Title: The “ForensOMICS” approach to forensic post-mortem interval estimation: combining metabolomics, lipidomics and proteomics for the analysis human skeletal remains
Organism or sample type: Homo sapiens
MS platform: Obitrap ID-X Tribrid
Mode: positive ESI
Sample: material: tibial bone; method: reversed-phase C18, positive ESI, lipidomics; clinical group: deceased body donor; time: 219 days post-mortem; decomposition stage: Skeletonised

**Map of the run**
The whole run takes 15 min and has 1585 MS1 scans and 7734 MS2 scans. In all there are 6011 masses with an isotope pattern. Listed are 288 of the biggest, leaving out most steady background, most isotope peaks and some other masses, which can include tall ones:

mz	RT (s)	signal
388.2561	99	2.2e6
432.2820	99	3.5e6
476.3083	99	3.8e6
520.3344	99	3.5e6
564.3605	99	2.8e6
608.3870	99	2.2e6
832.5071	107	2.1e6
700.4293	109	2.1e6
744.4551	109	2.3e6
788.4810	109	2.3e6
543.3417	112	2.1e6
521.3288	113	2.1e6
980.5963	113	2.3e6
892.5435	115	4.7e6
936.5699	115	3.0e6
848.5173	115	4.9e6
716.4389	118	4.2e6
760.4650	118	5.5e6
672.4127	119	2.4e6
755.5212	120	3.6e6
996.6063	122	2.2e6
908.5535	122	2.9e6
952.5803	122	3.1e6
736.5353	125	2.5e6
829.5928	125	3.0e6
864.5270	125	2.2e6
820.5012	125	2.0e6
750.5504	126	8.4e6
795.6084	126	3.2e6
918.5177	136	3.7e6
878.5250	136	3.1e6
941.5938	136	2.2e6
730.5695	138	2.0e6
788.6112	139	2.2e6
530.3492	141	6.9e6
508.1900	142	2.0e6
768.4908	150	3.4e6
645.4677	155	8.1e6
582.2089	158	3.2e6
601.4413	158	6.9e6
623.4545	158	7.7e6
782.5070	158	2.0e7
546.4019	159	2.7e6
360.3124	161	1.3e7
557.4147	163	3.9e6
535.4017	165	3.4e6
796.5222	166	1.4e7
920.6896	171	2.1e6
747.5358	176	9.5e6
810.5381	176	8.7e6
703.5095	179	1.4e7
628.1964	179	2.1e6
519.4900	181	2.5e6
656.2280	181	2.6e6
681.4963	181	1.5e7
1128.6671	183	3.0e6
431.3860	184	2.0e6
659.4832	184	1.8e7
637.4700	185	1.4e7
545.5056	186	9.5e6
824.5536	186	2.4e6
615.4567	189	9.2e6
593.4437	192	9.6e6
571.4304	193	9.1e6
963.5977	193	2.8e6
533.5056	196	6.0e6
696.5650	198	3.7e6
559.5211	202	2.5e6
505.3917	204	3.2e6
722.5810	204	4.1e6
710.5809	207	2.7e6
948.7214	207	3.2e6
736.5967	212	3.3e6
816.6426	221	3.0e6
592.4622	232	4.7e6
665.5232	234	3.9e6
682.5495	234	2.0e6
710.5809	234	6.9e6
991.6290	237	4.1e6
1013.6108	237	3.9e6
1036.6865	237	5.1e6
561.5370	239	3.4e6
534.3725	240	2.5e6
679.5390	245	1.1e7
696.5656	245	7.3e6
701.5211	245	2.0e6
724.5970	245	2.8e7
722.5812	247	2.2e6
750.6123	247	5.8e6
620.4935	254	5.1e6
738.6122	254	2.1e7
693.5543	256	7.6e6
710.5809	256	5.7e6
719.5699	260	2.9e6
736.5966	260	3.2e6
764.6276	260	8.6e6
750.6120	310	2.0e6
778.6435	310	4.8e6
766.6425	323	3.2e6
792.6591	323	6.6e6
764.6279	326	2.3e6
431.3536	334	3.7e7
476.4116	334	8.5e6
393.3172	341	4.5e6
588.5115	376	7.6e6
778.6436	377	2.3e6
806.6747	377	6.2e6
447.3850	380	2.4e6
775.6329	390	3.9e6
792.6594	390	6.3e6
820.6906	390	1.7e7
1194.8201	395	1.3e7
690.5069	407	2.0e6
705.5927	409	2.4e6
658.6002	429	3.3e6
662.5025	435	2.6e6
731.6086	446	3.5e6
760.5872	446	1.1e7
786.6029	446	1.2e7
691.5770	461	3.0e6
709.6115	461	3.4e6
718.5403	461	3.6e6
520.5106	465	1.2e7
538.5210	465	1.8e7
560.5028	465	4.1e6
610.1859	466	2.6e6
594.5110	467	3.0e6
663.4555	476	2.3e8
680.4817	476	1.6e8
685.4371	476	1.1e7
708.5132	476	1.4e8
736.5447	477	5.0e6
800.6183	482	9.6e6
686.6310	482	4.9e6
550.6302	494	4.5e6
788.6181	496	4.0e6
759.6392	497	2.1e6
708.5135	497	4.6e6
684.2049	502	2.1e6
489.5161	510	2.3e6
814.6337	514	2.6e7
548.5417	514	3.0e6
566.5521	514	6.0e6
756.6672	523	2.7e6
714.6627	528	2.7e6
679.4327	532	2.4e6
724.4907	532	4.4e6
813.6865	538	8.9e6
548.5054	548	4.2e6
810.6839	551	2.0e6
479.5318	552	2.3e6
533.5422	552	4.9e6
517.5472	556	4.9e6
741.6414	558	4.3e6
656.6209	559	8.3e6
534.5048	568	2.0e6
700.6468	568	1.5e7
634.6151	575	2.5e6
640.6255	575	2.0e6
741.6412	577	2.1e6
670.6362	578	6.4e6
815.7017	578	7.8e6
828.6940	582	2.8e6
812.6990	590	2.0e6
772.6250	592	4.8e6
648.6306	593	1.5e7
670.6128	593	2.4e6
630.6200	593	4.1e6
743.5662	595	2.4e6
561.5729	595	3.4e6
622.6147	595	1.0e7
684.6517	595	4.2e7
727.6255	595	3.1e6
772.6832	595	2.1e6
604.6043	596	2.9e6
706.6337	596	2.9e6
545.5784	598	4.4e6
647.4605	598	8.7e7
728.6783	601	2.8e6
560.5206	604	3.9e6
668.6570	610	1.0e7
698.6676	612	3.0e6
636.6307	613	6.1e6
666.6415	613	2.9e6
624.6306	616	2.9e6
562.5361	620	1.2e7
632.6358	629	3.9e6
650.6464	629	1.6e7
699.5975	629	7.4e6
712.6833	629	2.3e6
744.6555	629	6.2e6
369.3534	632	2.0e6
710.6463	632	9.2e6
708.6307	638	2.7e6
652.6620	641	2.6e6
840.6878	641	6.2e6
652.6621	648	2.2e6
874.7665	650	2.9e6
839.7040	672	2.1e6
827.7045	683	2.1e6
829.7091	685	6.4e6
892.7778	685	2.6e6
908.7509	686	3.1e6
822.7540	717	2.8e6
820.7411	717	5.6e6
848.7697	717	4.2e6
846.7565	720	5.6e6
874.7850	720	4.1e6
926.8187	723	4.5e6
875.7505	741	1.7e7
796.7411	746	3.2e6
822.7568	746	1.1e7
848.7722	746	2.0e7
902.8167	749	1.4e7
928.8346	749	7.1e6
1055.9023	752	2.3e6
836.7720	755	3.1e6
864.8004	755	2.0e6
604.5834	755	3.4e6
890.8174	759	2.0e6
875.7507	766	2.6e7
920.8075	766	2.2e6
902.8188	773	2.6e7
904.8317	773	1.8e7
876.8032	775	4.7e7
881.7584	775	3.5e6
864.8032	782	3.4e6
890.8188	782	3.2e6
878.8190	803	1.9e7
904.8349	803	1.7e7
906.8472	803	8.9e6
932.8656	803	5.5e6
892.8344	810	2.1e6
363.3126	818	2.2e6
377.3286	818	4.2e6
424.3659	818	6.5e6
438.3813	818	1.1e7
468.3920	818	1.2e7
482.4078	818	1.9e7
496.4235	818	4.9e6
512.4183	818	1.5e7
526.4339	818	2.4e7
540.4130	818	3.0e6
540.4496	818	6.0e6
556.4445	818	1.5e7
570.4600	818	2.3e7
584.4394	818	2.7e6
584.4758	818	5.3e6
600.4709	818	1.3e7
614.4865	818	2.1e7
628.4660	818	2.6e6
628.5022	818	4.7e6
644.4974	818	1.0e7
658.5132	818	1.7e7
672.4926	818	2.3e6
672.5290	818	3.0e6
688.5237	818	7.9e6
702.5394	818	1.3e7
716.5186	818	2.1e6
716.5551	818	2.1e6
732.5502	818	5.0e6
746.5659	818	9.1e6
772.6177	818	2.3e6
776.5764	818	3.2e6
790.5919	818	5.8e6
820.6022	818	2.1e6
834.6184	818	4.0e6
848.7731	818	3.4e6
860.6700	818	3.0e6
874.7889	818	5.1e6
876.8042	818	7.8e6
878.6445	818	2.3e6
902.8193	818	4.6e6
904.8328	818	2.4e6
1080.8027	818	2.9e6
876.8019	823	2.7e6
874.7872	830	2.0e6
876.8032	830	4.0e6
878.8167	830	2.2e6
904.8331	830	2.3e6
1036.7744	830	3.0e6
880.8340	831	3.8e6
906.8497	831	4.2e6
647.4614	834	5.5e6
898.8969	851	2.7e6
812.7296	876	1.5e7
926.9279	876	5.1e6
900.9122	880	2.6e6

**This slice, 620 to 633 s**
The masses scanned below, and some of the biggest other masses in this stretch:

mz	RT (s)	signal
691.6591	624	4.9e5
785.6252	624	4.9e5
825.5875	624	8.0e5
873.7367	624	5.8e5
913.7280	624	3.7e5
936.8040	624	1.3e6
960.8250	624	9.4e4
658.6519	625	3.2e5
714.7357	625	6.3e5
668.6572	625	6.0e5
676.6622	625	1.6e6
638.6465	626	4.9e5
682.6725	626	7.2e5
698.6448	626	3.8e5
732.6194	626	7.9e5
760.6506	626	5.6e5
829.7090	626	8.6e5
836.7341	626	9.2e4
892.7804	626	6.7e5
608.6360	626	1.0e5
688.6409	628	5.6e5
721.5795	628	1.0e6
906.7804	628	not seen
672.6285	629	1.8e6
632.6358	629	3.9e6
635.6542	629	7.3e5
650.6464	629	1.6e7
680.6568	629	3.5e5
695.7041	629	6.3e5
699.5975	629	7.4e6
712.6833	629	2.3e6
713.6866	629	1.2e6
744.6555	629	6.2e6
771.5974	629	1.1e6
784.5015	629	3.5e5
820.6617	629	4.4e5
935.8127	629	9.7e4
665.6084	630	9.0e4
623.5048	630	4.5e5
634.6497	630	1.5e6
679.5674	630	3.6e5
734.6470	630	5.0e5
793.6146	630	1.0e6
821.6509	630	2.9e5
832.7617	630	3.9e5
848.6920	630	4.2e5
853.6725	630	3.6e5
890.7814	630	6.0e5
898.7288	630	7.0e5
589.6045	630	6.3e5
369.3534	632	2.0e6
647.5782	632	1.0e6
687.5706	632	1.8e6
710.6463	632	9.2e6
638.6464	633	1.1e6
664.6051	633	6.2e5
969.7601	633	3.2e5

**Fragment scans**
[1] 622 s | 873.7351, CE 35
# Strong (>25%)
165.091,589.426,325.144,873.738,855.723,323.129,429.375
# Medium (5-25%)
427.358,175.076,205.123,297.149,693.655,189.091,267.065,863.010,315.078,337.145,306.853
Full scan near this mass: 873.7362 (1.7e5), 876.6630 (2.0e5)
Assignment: Precursor loses H2O to 855.723. By mass alone: 165.091 C10H13O2+. No confident formula. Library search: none.

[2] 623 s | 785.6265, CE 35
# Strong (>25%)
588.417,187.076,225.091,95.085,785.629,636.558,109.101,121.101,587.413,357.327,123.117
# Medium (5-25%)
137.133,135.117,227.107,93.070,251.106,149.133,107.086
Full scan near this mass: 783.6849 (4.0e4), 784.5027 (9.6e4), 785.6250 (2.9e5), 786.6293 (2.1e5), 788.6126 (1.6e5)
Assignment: Ion C56H81O2+, likely [M+H]+ of C56H80O2; structure open. This scan alone may not settle the call.
Possible structures for C56H80O2 [M+H]+ (probability): 0.36 menaquinone-9, CC(C)=CCCC(C)=CCCC(C)=CCCC(C)=CCCC(C)=CCCC(C)=CCCC(C)=CCCC(C)=CCCC(C)=CCC1=C(C)C(=O)c2ccccc2C1=O; 0.64 something else
Peak assignments: 93.070: C7H9+; 95.085: C7H11+; 107.086: C8H11+; 109.101: C8H13+; 121.101: C9H13+; 123.117: C9H15+; 135.117: C10H15+; 137.133: C10H17+; 149.133: C11H17+; 187.076: C12H11O2+; 225.091: C15H13O2+; 227.107: C15H15O2+; 251.106: C17H15O2+; 785.629: precursor

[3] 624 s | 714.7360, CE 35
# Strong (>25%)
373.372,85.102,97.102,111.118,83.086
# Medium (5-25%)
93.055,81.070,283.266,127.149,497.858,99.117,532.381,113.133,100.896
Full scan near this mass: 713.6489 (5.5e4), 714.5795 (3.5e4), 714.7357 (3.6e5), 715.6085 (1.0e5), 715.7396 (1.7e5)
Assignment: By mass alone: 113.133 C8H17+, 99.117 C7H15+, 93.055 C3H9O3+, 83.086 C6H11+, 81.070 C6H9+. No confident formula. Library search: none.

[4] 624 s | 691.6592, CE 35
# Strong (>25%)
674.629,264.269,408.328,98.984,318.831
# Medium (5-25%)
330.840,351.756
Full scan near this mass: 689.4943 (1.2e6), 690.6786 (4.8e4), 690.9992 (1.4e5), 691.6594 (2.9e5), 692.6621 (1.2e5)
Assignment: Likely inorganic or metal-containing ion.

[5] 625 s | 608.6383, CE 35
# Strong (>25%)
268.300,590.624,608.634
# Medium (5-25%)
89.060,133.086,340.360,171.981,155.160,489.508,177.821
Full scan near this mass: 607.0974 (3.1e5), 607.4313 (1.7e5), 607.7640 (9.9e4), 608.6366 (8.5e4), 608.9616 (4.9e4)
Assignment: By mass alone: 89.060 C4H9O2+. No confident formula. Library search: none.

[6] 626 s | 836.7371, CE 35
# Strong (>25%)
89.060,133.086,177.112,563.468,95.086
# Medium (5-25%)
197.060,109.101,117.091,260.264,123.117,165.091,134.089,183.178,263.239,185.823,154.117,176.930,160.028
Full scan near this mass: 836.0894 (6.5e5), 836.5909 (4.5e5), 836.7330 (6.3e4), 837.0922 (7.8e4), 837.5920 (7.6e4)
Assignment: Ion formula probably C51H98NO7+. The spectrum may be mixed.
Peak assignments: 95.086: C7H11+; 109.101: C8H13+; 117.091: C6H13O2+; 123.117: C9H15+; 165.091: C10H13O2+; 197.060: C13H9O2+; 563.468: C35H63O5+

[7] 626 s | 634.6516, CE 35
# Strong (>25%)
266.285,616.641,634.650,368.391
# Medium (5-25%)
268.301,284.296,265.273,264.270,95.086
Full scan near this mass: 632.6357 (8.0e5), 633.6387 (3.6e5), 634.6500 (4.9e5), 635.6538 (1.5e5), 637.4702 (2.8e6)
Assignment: The ion is C42H84NO2+.
Peak assignments: 95.086: C7H11+; 264.270: C18H34N+; 266.285: C18H36N+; 268.301: C18H38N+; 284.296: C18H38NO+; 616.641: C42H82NO+; 634.650: precursor

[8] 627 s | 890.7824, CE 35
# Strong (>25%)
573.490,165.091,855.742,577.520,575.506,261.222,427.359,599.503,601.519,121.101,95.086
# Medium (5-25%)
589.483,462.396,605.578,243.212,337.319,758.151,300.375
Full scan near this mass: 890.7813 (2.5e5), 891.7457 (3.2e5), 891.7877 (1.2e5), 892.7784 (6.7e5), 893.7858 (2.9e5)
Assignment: The ion is C55H104NO7+. Likely class: Glycerolipids. This scan alone may not settle the call.
Peak assignments: 95.086: C7H11+; 121.101: C9H13+; 165.091: C10H13O2+; 243.212: C18H27+; 261.222: C18H29O+; 427.359: C29H47O2+; 462.396: C29H52NO3+; 573.490: C37H65O4+; 575.506: C37H67O4+; 577.520: C37H69O4+; 589.483: C37H65O5+; 601.519: C39H69O4+; 855.742: C55H99O6+

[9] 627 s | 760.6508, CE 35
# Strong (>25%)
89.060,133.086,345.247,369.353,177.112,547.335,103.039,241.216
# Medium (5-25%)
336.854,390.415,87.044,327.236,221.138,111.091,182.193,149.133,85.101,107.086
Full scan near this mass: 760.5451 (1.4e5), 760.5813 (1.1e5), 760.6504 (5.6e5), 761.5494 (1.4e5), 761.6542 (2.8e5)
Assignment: By mass alone: 149.133 C11H17+, 111.091 C6H11N2+, 107.086 C8H11+, 103.039 C4H7O3+, 89.060 C4H9O2+, 87.044 C4H7O2+, 85.101 C6H13+. No confident formula. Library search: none.

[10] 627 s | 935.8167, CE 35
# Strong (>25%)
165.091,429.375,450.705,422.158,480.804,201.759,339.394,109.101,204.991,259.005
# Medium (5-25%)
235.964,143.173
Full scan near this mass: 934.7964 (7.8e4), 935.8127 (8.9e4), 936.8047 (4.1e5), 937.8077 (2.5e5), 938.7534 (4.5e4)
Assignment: Ion formula probably C57H108NO8+. What was isolated is the M+1 isotope of that ion.

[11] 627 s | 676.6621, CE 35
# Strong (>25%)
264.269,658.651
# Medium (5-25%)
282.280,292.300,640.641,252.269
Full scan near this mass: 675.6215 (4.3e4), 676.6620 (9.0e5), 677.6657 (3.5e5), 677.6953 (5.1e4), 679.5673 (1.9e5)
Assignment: Lipid: Cer 18:1;O2/26:1 (C44H85NO3, [M+H]+).
Peak assignments: 252.269: C17H34N+; 264.269: C18H34N+; 282.280: C18H36NO+; 292.300: C20H38N+; 640.641: C44H82NO+; 658.651: C44H84NO2+

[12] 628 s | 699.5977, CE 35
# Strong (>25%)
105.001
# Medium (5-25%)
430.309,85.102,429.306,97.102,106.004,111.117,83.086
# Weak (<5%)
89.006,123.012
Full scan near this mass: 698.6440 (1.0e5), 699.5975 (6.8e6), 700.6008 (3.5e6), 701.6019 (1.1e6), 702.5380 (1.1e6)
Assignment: By mass alone: 111.117 C8H15+, 97.102 C7H13+, 85.102 C6H13+, 83.086 C6H11+. No confident formula. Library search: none.

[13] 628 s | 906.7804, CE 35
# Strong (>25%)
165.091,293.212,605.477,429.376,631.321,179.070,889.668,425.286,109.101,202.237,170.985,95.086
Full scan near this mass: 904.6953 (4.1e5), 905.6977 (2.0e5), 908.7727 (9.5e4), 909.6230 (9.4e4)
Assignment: Ion formula probably C55H104NO8+.
Peak assignments: 95.086: C7H11+; 109.101: C8H13+; 165.091: C10H13O2+; 179.070: C10H11O3+; 293.212: C18H29O3+; 605.477: C37H65O6+

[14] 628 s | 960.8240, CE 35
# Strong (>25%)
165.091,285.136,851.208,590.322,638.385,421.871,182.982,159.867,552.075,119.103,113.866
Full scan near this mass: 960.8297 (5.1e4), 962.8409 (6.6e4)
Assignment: Ion formula probably C59H110NO8+. This scan alone may not settle the call. Much of the strong signal is not assigned to this ion.

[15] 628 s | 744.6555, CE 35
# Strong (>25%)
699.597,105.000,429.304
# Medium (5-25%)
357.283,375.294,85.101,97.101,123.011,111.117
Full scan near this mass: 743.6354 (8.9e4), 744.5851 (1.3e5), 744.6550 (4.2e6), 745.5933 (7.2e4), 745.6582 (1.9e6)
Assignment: Precursor loses C2H7N to 699.597. By mass alone: 111.117 C8H15+, 97.101 C7H13+, 85.101 C6H13+. Candidate ion formulas, none certain: C44H90NO5S+ 0.11. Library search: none.

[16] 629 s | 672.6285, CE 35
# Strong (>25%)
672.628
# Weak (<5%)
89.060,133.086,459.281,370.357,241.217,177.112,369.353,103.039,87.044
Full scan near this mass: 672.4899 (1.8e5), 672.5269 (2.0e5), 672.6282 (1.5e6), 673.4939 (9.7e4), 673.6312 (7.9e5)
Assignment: [M+Na]+ of Cer 42:1;O2, C42H83NO3. This ion alone may not settle the call.
Peak assignments: 87.044: C4H7O2+; 103.039: C4H7O3+; 241.217: C15H29O2+; 369.353: C27H45+; 672.628: precursor

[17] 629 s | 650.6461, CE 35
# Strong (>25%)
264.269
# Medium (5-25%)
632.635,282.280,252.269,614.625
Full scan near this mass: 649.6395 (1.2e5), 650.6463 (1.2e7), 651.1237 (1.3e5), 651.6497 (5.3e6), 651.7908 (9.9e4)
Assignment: Comes out with scan 16, and the two masses fit one molecule, C42H83NO3, as [M+Na]+ there and [M+H]+ here. Lipid: Cer 18:1;O2/24:0 (C42H83NO3, [M+H]+). Double-bond positions are not determined.
Peak assignments: 252.269: C17H34N+; 264.269: C18H34N+; 282.280: C18H36NO+; 614.625: C42H80NO+; 632.635: C42H82NO2+

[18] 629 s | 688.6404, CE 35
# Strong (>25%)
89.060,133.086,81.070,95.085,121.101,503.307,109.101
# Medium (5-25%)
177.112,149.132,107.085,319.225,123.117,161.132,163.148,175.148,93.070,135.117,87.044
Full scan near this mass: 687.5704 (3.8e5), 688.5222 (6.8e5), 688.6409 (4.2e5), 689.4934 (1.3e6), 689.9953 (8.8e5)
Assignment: By mass alone: 163.148 C12H19+, 161.132 C12H17+, 149.132 C11H17+, 135.117 C10H15+, 123.117 C9H15+, 121.101 C9H13+, 109.101 C8H13+, 107.085 C8H11+, 95.085 C7H11+, 93.070 C7H9+, 89.060 C4H9O2+, 87.044 C4H7O2+, 81.070 C6H9+. No confident formula. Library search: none. The spectrum may be mixed.

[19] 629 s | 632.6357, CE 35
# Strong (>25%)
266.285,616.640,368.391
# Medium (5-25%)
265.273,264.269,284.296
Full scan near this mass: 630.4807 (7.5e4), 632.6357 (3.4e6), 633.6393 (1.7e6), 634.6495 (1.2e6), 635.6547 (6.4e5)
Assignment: Ion C42H82NO2+, likely [M+H-H2O]+ of C42H83NO3; structure open.
Peak assignments: 264.269: C18H34N+; 266.285: C18H36N+; 284.296: C18H38NO+

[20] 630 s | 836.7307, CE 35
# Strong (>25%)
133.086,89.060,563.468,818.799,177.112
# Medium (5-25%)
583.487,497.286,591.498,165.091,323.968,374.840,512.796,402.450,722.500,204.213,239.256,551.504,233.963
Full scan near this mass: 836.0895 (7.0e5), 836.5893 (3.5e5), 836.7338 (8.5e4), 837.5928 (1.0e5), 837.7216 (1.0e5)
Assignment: By mass alone: 89.060 C4H9O2+. No confident formula. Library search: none. The spectrum may be mixed.

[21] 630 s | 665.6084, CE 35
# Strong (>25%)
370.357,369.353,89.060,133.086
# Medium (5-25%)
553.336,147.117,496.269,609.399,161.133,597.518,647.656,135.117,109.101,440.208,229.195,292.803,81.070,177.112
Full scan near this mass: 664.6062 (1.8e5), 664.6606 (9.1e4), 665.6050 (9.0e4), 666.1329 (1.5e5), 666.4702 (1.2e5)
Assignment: Ion formula probably C45H78NO2+. What was isolated is the M+1 isotope of that ion. The spectrum may be mixed.

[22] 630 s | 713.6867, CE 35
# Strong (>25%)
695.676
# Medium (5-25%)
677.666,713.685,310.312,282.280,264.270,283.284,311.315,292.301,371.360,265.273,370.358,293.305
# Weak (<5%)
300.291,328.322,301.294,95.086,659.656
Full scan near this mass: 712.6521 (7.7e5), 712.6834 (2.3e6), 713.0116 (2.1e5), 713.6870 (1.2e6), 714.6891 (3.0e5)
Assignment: Ion formula probably C44H90NO5+. What was isolated is the M+1 isotope of that ion.

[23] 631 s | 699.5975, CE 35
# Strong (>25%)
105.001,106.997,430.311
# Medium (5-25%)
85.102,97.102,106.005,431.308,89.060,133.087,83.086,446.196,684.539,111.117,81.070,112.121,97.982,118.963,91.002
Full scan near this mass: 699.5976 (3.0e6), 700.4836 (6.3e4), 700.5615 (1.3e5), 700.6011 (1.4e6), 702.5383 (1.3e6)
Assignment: By mass alone: 111.117 C8H15+, 89.060 C4H9O2+, 85.102 C6H13+, 83.086 C6H11+, 81.070 C6H9+. No confident formula. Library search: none.

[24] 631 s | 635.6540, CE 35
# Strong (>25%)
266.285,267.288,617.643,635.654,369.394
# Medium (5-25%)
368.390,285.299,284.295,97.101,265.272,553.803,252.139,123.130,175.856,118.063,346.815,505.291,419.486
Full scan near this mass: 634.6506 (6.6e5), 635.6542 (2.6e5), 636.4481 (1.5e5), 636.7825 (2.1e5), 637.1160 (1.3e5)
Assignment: Ion formula probably C42H84NO2+. What was isolated is the M+1 isotope of that ion.

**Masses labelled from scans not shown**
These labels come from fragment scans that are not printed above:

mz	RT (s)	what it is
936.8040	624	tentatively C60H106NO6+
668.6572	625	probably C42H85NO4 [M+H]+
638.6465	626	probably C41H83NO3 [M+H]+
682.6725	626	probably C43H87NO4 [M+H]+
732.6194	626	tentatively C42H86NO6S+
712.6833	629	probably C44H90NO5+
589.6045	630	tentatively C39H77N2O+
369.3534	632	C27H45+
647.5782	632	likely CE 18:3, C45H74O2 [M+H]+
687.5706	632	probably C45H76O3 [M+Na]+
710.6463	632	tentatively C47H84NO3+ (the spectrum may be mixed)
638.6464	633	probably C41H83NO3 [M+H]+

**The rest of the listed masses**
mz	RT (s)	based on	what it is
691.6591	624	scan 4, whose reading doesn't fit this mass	unknown
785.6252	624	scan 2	probably C56H80O2 [M+H]+
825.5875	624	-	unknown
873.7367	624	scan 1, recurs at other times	unknown (perhaps background, or a peak's tail)
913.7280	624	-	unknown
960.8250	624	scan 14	tentatively C59H110NO8+ (the spectrum may be mixed)
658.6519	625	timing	probably [M+H-H2O]+ of the molecule that gives 676.6622 (Cer 18:1;O2/26:1)
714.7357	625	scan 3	unknown
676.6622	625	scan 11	Cer 18:1;O2/26:1, C44H85NO3 [M+H]+
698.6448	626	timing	probably [M+Na]+ of the molecule that gives 676.6622 (Cer 18:1;O2/26:1)
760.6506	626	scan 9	unknown
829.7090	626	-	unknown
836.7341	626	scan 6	tentatively C51H98NO7+ (the spectrum may be mixed)
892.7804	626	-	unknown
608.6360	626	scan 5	unknown
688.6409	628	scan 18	unknown
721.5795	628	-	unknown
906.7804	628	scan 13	tentatively C55H104NO8+ (not in the survey scan, so doubtful)
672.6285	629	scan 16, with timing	probably [M+Na]+ of the molecule that gives 650.6464 (Cer 18:1;O2/24:0)
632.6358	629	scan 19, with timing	C42H82NO2+, probably an in-source fragment of the molecule that gives 650.6464 (Cer 18:1;O2/24:0)
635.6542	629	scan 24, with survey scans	probably an isotope peak of 634.6497
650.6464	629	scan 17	Cer 18:1;O2/24:0, C42H83NO3 [M+H]+
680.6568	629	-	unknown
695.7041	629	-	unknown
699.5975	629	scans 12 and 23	unknown
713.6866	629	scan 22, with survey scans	probably an isotope peak of 712.6833
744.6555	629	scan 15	unknown
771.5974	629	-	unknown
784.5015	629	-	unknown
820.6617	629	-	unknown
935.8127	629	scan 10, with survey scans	probably an isotope peak of 934.8063
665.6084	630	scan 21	perhaps an isotope peak of C45H78NO2+
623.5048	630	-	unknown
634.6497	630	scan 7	C42H84NO2+
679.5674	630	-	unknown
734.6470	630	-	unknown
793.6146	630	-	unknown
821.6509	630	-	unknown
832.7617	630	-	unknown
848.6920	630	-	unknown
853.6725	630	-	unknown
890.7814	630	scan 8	probably C55H104NO7+
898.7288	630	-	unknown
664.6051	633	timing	probably [M+NH4]+ of the molecule that gives 647.5782 (likely CE 18:3)
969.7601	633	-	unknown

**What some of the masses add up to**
- At 625 s, 3 masses probably come from one molecule, Cer 18:1;O2/26:1 (C44H85NO3): 676.6622 [M+H]+, 698.6448 [M+Na]+ and 658.6519 [M+H-H2O]+.
- At 629 s, 3 masses probably come from one molecule, Cer 18:1;O2/24:0 (C42H83NO3): 650.6464 [M+H]+, 672.6285 [M+Na]+ and 632.6358 fragment.
- At 632 s, 2 masses probably come from one molecule, likely CE 18:3 (C45H74O2): 647.5782 [M+H]+ and 664.6051 [M+NH4]+.